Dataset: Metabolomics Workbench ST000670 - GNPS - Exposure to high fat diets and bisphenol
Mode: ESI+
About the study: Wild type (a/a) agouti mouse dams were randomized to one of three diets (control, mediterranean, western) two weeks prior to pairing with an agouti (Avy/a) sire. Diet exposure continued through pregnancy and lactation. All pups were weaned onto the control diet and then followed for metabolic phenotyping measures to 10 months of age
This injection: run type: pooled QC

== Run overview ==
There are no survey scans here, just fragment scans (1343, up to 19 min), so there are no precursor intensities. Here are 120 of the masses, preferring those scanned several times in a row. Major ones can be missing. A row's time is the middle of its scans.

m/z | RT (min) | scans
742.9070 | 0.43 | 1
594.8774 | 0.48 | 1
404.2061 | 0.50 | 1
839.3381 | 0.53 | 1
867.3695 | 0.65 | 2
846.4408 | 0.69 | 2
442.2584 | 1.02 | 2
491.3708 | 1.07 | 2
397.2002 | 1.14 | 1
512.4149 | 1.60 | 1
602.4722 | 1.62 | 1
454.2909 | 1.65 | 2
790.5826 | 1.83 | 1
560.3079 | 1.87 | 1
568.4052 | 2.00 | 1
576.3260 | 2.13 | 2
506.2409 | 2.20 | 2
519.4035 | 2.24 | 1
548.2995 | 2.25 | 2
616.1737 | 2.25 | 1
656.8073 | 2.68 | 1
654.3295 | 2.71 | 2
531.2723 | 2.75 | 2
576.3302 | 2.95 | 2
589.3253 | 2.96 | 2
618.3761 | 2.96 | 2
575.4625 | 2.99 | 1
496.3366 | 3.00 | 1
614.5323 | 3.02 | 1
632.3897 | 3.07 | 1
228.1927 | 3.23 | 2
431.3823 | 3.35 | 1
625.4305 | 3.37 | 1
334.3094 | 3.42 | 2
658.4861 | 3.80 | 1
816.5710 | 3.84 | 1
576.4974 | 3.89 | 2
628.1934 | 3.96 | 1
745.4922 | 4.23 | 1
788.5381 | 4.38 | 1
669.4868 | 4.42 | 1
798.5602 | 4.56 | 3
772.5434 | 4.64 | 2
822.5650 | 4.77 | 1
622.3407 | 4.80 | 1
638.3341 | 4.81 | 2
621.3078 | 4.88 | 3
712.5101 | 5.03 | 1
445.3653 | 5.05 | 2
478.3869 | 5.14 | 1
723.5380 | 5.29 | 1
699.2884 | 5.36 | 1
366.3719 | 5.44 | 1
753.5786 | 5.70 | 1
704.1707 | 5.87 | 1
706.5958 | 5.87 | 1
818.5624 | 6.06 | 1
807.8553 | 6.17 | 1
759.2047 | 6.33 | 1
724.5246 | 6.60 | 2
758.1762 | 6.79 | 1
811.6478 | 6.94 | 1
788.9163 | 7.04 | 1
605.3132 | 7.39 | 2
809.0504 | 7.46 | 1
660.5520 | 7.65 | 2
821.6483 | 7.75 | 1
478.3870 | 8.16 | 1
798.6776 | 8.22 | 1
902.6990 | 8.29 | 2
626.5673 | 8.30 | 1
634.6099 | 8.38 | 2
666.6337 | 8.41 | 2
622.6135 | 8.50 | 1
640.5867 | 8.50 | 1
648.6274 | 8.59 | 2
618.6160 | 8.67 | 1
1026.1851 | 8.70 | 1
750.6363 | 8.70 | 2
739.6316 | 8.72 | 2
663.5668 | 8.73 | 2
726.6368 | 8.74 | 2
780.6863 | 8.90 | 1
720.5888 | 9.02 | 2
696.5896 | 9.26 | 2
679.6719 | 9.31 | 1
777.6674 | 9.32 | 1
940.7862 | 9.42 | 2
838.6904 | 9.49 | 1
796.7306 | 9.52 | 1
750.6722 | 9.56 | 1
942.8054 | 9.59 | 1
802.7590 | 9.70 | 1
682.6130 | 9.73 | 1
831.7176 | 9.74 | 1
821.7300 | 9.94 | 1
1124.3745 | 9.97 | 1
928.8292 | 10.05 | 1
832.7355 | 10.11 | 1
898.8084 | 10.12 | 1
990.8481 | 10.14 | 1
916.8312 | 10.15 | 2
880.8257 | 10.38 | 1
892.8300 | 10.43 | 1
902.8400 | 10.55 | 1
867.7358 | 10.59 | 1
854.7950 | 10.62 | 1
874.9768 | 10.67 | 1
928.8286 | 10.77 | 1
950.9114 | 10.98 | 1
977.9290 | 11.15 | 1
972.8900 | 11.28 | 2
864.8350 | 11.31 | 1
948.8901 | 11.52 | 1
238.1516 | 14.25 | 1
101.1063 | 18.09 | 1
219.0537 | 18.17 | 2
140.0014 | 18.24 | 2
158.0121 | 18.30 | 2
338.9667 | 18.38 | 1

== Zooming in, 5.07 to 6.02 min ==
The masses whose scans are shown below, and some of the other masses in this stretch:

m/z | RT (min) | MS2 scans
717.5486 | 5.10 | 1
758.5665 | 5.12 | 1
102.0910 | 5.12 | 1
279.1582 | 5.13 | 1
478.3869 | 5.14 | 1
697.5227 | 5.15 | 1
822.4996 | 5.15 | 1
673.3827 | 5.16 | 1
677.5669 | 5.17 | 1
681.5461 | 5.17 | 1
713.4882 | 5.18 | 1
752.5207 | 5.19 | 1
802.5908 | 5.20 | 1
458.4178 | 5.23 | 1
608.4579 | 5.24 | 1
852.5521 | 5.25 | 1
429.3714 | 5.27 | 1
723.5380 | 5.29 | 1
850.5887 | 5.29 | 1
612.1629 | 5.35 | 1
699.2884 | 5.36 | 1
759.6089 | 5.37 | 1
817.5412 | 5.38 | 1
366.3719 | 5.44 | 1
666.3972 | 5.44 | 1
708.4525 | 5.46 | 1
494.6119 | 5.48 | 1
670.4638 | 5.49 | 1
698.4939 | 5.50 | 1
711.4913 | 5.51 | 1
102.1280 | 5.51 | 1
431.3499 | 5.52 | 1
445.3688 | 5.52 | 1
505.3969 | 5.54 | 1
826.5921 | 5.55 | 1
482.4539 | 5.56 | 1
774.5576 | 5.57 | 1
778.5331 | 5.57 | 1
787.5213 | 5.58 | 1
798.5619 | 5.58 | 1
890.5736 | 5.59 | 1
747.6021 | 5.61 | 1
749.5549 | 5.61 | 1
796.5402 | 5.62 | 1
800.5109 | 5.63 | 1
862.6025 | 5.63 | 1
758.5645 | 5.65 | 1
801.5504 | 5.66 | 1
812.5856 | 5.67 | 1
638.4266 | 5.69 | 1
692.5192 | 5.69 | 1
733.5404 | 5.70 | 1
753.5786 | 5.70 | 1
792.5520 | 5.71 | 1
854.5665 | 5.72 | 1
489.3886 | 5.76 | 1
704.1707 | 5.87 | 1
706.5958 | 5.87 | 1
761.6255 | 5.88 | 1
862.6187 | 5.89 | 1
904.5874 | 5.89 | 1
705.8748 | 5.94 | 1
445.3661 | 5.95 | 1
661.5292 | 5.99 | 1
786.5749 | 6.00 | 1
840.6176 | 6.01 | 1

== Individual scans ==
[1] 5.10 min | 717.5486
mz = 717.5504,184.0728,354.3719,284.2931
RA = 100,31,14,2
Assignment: Ion C39H78N2O7P+, likely [M+H]+ of C39H77N2O7P; structure open.
Peak formulas, by exact mass: m/z 184.0728 C5H15NO4P+; m/z 284.2931 C18H38NO+; m/z 354.3719 C23H48NO+; m/z 717.5504 C39H78N2O7P+ (precursor)

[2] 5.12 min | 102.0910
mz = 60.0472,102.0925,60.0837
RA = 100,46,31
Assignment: Best ion formula, uncertain: C5H12NO+.

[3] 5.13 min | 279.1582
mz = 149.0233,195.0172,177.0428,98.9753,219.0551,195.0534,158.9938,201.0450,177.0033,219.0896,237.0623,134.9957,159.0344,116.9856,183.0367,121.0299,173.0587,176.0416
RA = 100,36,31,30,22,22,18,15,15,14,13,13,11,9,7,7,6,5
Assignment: Ion C16H23O4+, likely [M+H]+ of C16H22O4; structure open. Some main peaks are unassigned, so the spectrum may be mixed.

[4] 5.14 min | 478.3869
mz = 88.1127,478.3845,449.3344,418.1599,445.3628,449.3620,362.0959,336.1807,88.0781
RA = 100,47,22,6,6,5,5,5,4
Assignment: Best ion formula, uncertain: C29H52NO4+. This scan alone may not settle the call.
Peak formulas, by exact mass: m/z 88.1127 C5H14N+; m/z 449.3620 C28H49O4+ (CH3N lost); m/z 478.3845 C29H52NO4+ (precursor)

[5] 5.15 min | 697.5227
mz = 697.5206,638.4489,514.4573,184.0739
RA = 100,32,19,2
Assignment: [M+Na]+ of SM 32:1;O2, C37H75N2O6P.
Peak formulas, by exact mass: m/z 514.4573 C32H61NNaO2+ (C5H14NO4P lost); m/z 638.4489 C34H66NNaO6P+ (C3H9N lost); m/z 697.5206 C37H75N2NaO6P+ (precursor)

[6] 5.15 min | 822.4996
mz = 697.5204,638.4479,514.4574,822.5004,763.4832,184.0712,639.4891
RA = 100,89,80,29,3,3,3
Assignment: Best ion formula, uncertain: C48H69N3NaO7+. Another ion of the same compound would help confirm this.
Peak formulas, by exact mass: m/z 697.5204 C47H69O4+ (CN3NaO3 lost); m/z 822.5004 C48H69N3NaO7+ (precursor)

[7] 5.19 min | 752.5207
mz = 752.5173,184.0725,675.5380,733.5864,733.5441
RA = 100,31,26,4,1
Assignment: PC 34:5, C42H74NO8P, [M+H]+; phosphatidylcholine by its class-specific fragments.
Peak formulas, by exact mass: m/z 184.0725 C5H15NO4P+; m/z 752.5173 C42H75NO8P+ (precursor)

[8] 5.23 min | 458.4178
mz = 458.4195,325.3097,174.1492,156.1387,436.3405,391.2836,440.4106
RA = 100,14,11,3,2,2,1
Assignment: Ion formula C27H56NO4+; adduct and structure open. Likely class: Fatty Acyls.
Peak formulas, by exact mass: m/z 156.1387 C9H18NO+; m/z 174.1492 C9H20NO2+; m/z 325.3097 C21H41O2+ (C6H15NO2 lost); m/z 440.4106 C27H54NO3+ (H2O lost); m/z 458.4195 C27H56NO4+ (precursor)

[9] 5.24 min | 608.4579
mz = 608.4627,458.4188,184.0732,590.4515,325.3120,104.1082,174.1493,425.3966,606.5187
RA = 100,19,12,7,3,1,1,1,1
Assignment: Probably LPC 24:0, C32H66NO7P, as [M+H]+.
Peak formulas, by exact mass: m/z 174.1493 C9H20NO2+; m/z 184.0732 C5H15NO4P+; m/z 325.3120 C21H41O2+; m/z 458.4188 C27H56NO4+ (C5H11O3P lost); m/z 590.4515 C32H65NO6P+ (H2O lost); m/z 608.4627 C32H67NO7P+ (precursor)

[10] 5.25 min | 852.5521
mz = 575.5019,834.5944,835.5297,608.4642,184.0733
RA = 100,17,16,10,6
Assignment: [M+NH4]+ of PI 34:2, C43H79O13P (rule-based lipid annotation).
Peak formulas, by exact mass: m/z 575.5019 C37H67O4+; m/z 608.4642 C32H67NO7P+; m/z 835.5297 C43H80O13P+ (NH3 lost)

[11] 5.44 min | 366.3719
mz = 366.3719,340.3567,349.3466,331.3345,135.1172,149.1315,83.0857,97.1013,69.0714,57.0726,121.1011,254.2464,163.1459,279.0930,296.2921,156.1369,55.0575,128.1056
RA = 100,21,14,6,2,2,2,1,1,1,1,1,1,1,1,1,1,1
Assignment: Ion formula C24H48NO+; adduct and structure open.
Peak formulas, by exact mass: m/z 83.0857 C6H11+; m/z 97.1013 C7H13+; m/z 121.1011 C9H13+; m/z 135.1172 C10H15+; m/z 149.1315 C11H17+; m/z 254.2464 C16H32NO+ (C8H16 lost); m/z 331.3345 C24H43+ (H2O + NH3 lost); m/z 340.3567 C22H46NO+ (C2H2 lost); m/z 349.3466 C24H45O+ (NH3 lost); m/z 366.3719 C24H48NO+ (precursor)

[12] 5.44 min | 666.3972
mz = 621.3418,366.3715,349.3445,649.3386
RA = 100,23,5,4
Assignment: Formula candidates: C39H56NO8+, score 0.21. Losses from the precursor: C2H7N to 621.3418.

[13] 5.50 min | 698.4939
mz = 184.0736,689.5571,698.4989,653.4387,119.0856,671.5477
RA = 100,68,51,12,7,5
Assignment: Losses from the precursor: C2H7N to 653.4387. Low-mass fragments fit 119.0856 C9H11+.

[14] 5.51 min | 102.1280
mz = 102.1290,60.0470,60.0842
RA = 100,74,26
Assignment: Best ion formula, uncertain: C6H16N+.

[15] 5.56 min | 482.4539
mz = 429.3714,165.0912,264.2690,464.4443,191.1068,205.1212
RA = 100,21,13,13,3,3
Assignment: Ion formula C30H60NO3+; adduct and structure open. Some main peaks are unassigned, so the spectrum may be mixed.

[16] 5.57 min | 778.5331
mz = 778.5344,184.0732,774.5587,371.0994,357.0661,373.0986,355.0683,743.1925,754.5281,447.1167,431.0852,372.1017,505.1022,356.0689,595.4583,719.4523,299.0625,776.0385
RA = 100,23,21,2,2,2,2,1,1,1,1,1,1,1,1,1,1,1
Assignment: [M+H]+ of PC 36:6, C44H76NO8P (rule-based lipid annotation). Sum composition; the individual chains are not resolved.
Peak formulas, by exact mass: m/z 184.0732 C5H15NO4P+; m/z 778.5344 C44H77NO8P+ (precursor)

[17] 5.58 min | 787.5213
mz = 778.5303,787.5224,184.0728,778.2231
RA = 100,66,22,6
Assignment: Best ion formula, uncertain: C41H76N2O10P+.

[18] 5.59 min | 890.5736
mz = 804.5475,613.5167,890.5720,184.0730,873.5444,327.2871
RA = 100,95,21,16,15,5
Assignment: Best ion formula, uncertain: C46H85NO13P+. Likely class: Glycerophospholipids.
Peak formulas, by exact mass: m/z 184.0730 C5H15NO4P+; m/z 327.2871 C20H39O3+; m/z 613.5167 C40H69O4+; m/z 873.5444 C46H82O13P+ (NH3 lost); m/z 890.5720 C46H85NO13P+ (precursor)

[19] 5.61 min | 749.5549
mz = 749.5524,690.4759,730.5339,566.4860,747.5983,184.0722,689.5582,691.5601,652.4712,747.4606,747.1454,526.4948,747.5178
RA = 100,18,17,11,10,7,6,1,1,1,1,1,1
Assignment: Best ion formula, uncertain: C41H79N2NaO6P+. Likely class: Sphingolipids.

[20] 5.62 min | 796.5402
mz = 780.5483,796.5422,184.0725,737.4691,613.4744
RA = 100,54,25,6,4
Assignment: Best ion formula, uncertain: C44H79NO9P+. This scan alone may not settle the call.

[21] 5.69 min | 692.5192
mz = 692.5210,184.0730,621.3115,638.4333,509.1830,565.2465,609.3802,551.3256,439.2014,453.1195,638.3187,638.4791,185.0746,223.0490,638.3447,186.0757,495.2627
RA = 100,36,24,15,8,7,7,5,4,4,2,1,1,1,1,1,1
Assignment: Level 3: PC 29:0 | C37H74NO8P | [M+H]+.
Peak formulas, by exact mass: m/z 184.0730 C5H15NO4P+; m/z 692.5210 C37H75NO8P+ (precursor)

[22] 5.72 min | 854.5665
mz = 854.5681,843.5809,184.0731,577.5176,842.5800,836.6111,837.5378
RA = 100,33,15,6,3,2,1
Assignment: Best ion formula, uncertain: C50H81NO8P+.

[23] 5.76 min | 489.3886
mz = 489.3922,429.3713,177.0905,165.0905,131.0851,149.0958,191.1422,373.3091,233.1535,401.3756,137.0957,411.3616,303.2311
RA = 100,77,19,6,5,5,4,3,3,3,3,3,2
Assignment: Ion formula C31H53O4+; adduct and structure open.
Peak formulas, by exact mass: m/z 131.0851 C10H11+; m/z 137.0957 C9H13O+; m/z 149.0958 C10H13O+; m/z 165.0905 C10H13O2+; m/z 177.0905 C11H13O2+; m/z 191.1422 C13H19O+; m/z 233.1535 C15H21O2+; m/z 373.3091 C25H41O2+ (C6H12O2 lost); m/z 401.3756 C28H49O+ (C3H4O3 lost); m/z 429.3713 C29H49O2+ (C2H4O2 lost); m/z 489.3922 C31H53O4+ (precursor)

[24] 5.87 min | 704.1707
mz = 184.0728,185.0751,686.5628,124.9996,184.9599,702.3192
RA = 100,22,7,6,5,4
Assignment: Level 4: C28H31F2N3O16 | [M+H]+.

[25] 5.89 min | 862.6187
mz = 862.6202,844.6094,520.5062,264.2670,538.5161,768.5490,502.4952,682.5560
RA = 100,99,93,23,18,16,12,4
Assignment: Tentatively the lipid Hex2Cer 34:1;O2 (C46H87NO13, [M+H]+).
Peak formulas, by exact mass: m/z 264.2670 C18H34N+; m/z 502.4952 C34H64NO+; m/z 520.5062 C34H66NO2+; m/z 538.5161 C34H68NO3+; m/z 768.5490 C39H78NO13+ (C7H10 lost); m/z 844.6094 C46H86NO12+ (H2O lost); m/z 862.6202 C46H88NO13+ (precursor)

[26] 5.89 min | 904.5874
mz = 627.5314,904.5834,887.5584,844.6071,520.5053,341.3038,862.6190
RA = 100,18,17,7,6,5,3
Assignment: PI 38:4, C47H83O13P, [M+NH4]+; phosphatidylinositol by its class-specific fragments.
Peak formulas, by exact mass: m/z 341.3038 C21H41O3+; m/z 520.5053 C34H66NO2+; m/z 627.5314 C41H71O4+; m/z 887.5584 C47H84O13P+ (NH3 lost); m/z 904.5834 C47H87NO13P+ (precursor)

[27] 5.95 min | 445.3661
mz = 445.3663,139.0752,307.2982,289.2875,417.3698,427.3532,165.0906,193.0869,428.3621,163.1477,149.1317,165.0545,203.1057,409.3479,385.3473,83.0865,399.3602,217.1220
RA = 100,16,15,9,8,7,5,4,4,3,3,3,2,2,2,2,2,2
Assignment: Ion formula C29H49O3+; adduct and structure open.
Peak formulas, by exact mass: m/z 83.0865 C6H11+; m/z 139.0752 C8H11O2+; m/z 149.1317 C11H17+; m/z 163.1477 C12H19+; m/z 165.0545 C9H9O3+; m/z 165.0906 C10H13O2+; m/z 193.0869 C11H13O3+; m/z 203.1057 C13H15O2+; m/z 217.1220 C14H17O2+; m/z 289.2875 C21H37+ (C8H12O3 lost); m/z 307.2982 C21H39O+ (C8H10O2 lost); m/z 385.3473 C27H45O+ (C2H4O2 lost); m/z 399.3602 C28H47O+ (CH2O2 lost); m/z 409.3479 C29H45O+ (2 H2O lost); m/z 417.3698 C28H49O2+ (CO lost); m/z 428.3621 C29H48O2+•; m/z 445.3663 C29H49O3+ (precursor)

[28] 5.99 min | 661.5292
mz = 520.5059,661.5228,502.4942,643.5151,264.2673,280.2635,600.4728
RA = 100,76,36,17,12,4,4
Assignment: Probably PE-Cer 34:1;O2, C36H73N2O6P, as [M+H]+.
Peak formulas, by exact mass: m/z 264.2673 C18H34N+; m/z 280.2635 C18H34NO+; m/z 520.5059 C34H66NO2+ (C2H8NO4P lost); m/z 643.5151 C36H72N2O5P+ (H2O lost); m/z 661.5228 C36H74N2O6P+ (precursor)

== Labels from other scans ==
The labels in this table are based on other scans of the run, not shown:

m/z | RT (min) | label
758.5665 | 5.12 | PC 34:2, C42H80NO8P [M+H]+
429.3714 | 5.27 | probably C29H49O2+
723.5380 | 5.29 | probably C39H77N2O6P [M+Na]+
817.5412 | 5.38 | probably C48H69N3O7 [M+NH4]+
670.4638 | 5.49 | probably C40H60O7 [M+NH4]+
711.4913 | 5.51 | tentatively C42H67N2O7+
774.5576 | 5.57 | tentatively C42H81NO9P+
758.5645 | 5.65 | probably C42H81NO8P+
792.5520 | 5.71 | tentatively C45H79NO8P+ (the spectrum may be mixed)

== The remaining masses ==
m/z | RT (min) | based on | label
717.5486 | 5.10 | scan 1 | probably C39H77N2O7P [M+H]+
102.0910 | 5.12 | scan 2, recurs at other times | tentatively C5H12NO+ (perhaps background, or a peak's tail)
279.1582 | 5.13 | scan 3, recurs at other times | probably C16H22O4 [M+H]+ (the spectrum may be mixed) (perhaps background, or a peak's tail)
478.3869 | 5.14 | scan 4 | tentatively C29H52NO4+
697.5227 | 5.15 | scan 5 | SM 32:1;O2, C37H75N2O6P [M+Na]+
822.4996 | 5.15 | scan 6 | tentatively C48H69N3NaO7+
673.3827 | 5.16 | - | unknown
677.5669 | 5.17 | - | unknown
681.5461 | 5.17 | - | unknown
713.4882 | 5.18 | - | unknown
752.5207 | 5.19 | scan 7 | PC 34:5, C42H74NO8P [M+H]+
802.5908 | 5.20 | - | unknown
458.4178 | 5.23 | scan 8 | C27H56NO4+
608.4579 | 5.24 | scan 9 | likely LPC 24:0, C32H66NO7P [M+H]+
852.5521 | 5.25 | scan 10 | PI 34:2, C43H79O13P [M+NH4]+
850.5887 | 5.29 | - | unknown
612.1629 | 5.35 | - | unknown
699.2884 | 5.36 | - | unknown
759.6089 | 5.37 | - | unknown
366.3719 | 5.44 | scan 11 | C24H48NO+
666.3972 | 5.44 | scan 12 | unknown
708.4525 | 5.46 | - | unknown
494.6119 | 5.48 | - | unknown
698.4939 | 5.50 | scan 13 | unknown
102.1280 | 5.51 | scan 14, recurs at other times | tentatively C6H16N+ (perhaps background, or a peak's tail)
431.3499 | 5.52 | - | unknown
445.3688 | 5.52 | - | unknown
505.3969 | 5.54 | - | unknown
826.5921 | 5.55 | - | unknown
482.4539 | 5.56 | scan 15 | probably C30H60NO3+ (the spectrum may be mixed)
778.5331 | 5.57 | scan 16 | PC 36:6, C44H76NO8P [M+H]+
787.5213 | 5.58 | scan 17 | tentatively C41H76N2O10P+
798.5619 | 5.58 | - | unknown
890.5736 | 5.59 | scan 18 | tentatively C46H85NO13P+
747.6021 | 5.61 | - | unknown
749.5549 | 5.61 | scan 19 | tentatively C41H79N2NaO6P+
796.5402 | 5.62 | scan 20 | tentatively C44H79NO9P+
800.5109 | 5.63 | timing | probably [M+Na]+ of the molecule that gives 778.5331 (PC 36:6)
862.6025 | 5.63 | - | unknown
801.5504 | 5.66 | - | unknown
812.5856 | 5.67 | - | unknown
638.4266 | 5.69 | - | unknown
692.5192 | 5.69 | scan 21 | PC 29:0, C37H74NO8P [M+H]+
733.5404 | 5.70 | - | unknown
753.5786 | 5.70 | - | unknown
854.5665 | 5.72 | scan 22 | tentatively C50H81NO8P+
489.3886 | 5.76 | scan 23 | C31H53O4+
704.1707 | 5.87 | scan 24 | probably C28H31F2N3O16 [M+H]+
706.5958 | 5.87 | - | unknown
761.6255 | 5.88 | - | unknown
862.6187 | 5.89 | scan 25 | tentatively Hex2Cer 34:1;O2, C46H87NO13 [M+H]+
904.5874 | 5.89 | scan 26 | PI 38:4, C47H83O13P [M+NH4]+
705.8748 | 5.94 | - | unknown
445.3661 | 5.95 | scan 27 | C29H49O3+
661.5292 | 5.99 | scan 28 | likely PE-Cer 34:1;O2, C36H73N2O6P [M+H]+
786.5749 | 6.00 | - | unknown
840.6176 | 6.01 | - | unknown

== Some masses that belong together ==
- At 5.57 min, 2 masses probably come from one molecule, PC 36:6 (C44H76NO8P): 778.5331 [M+H]+ and 800.5109 [M+Na]+.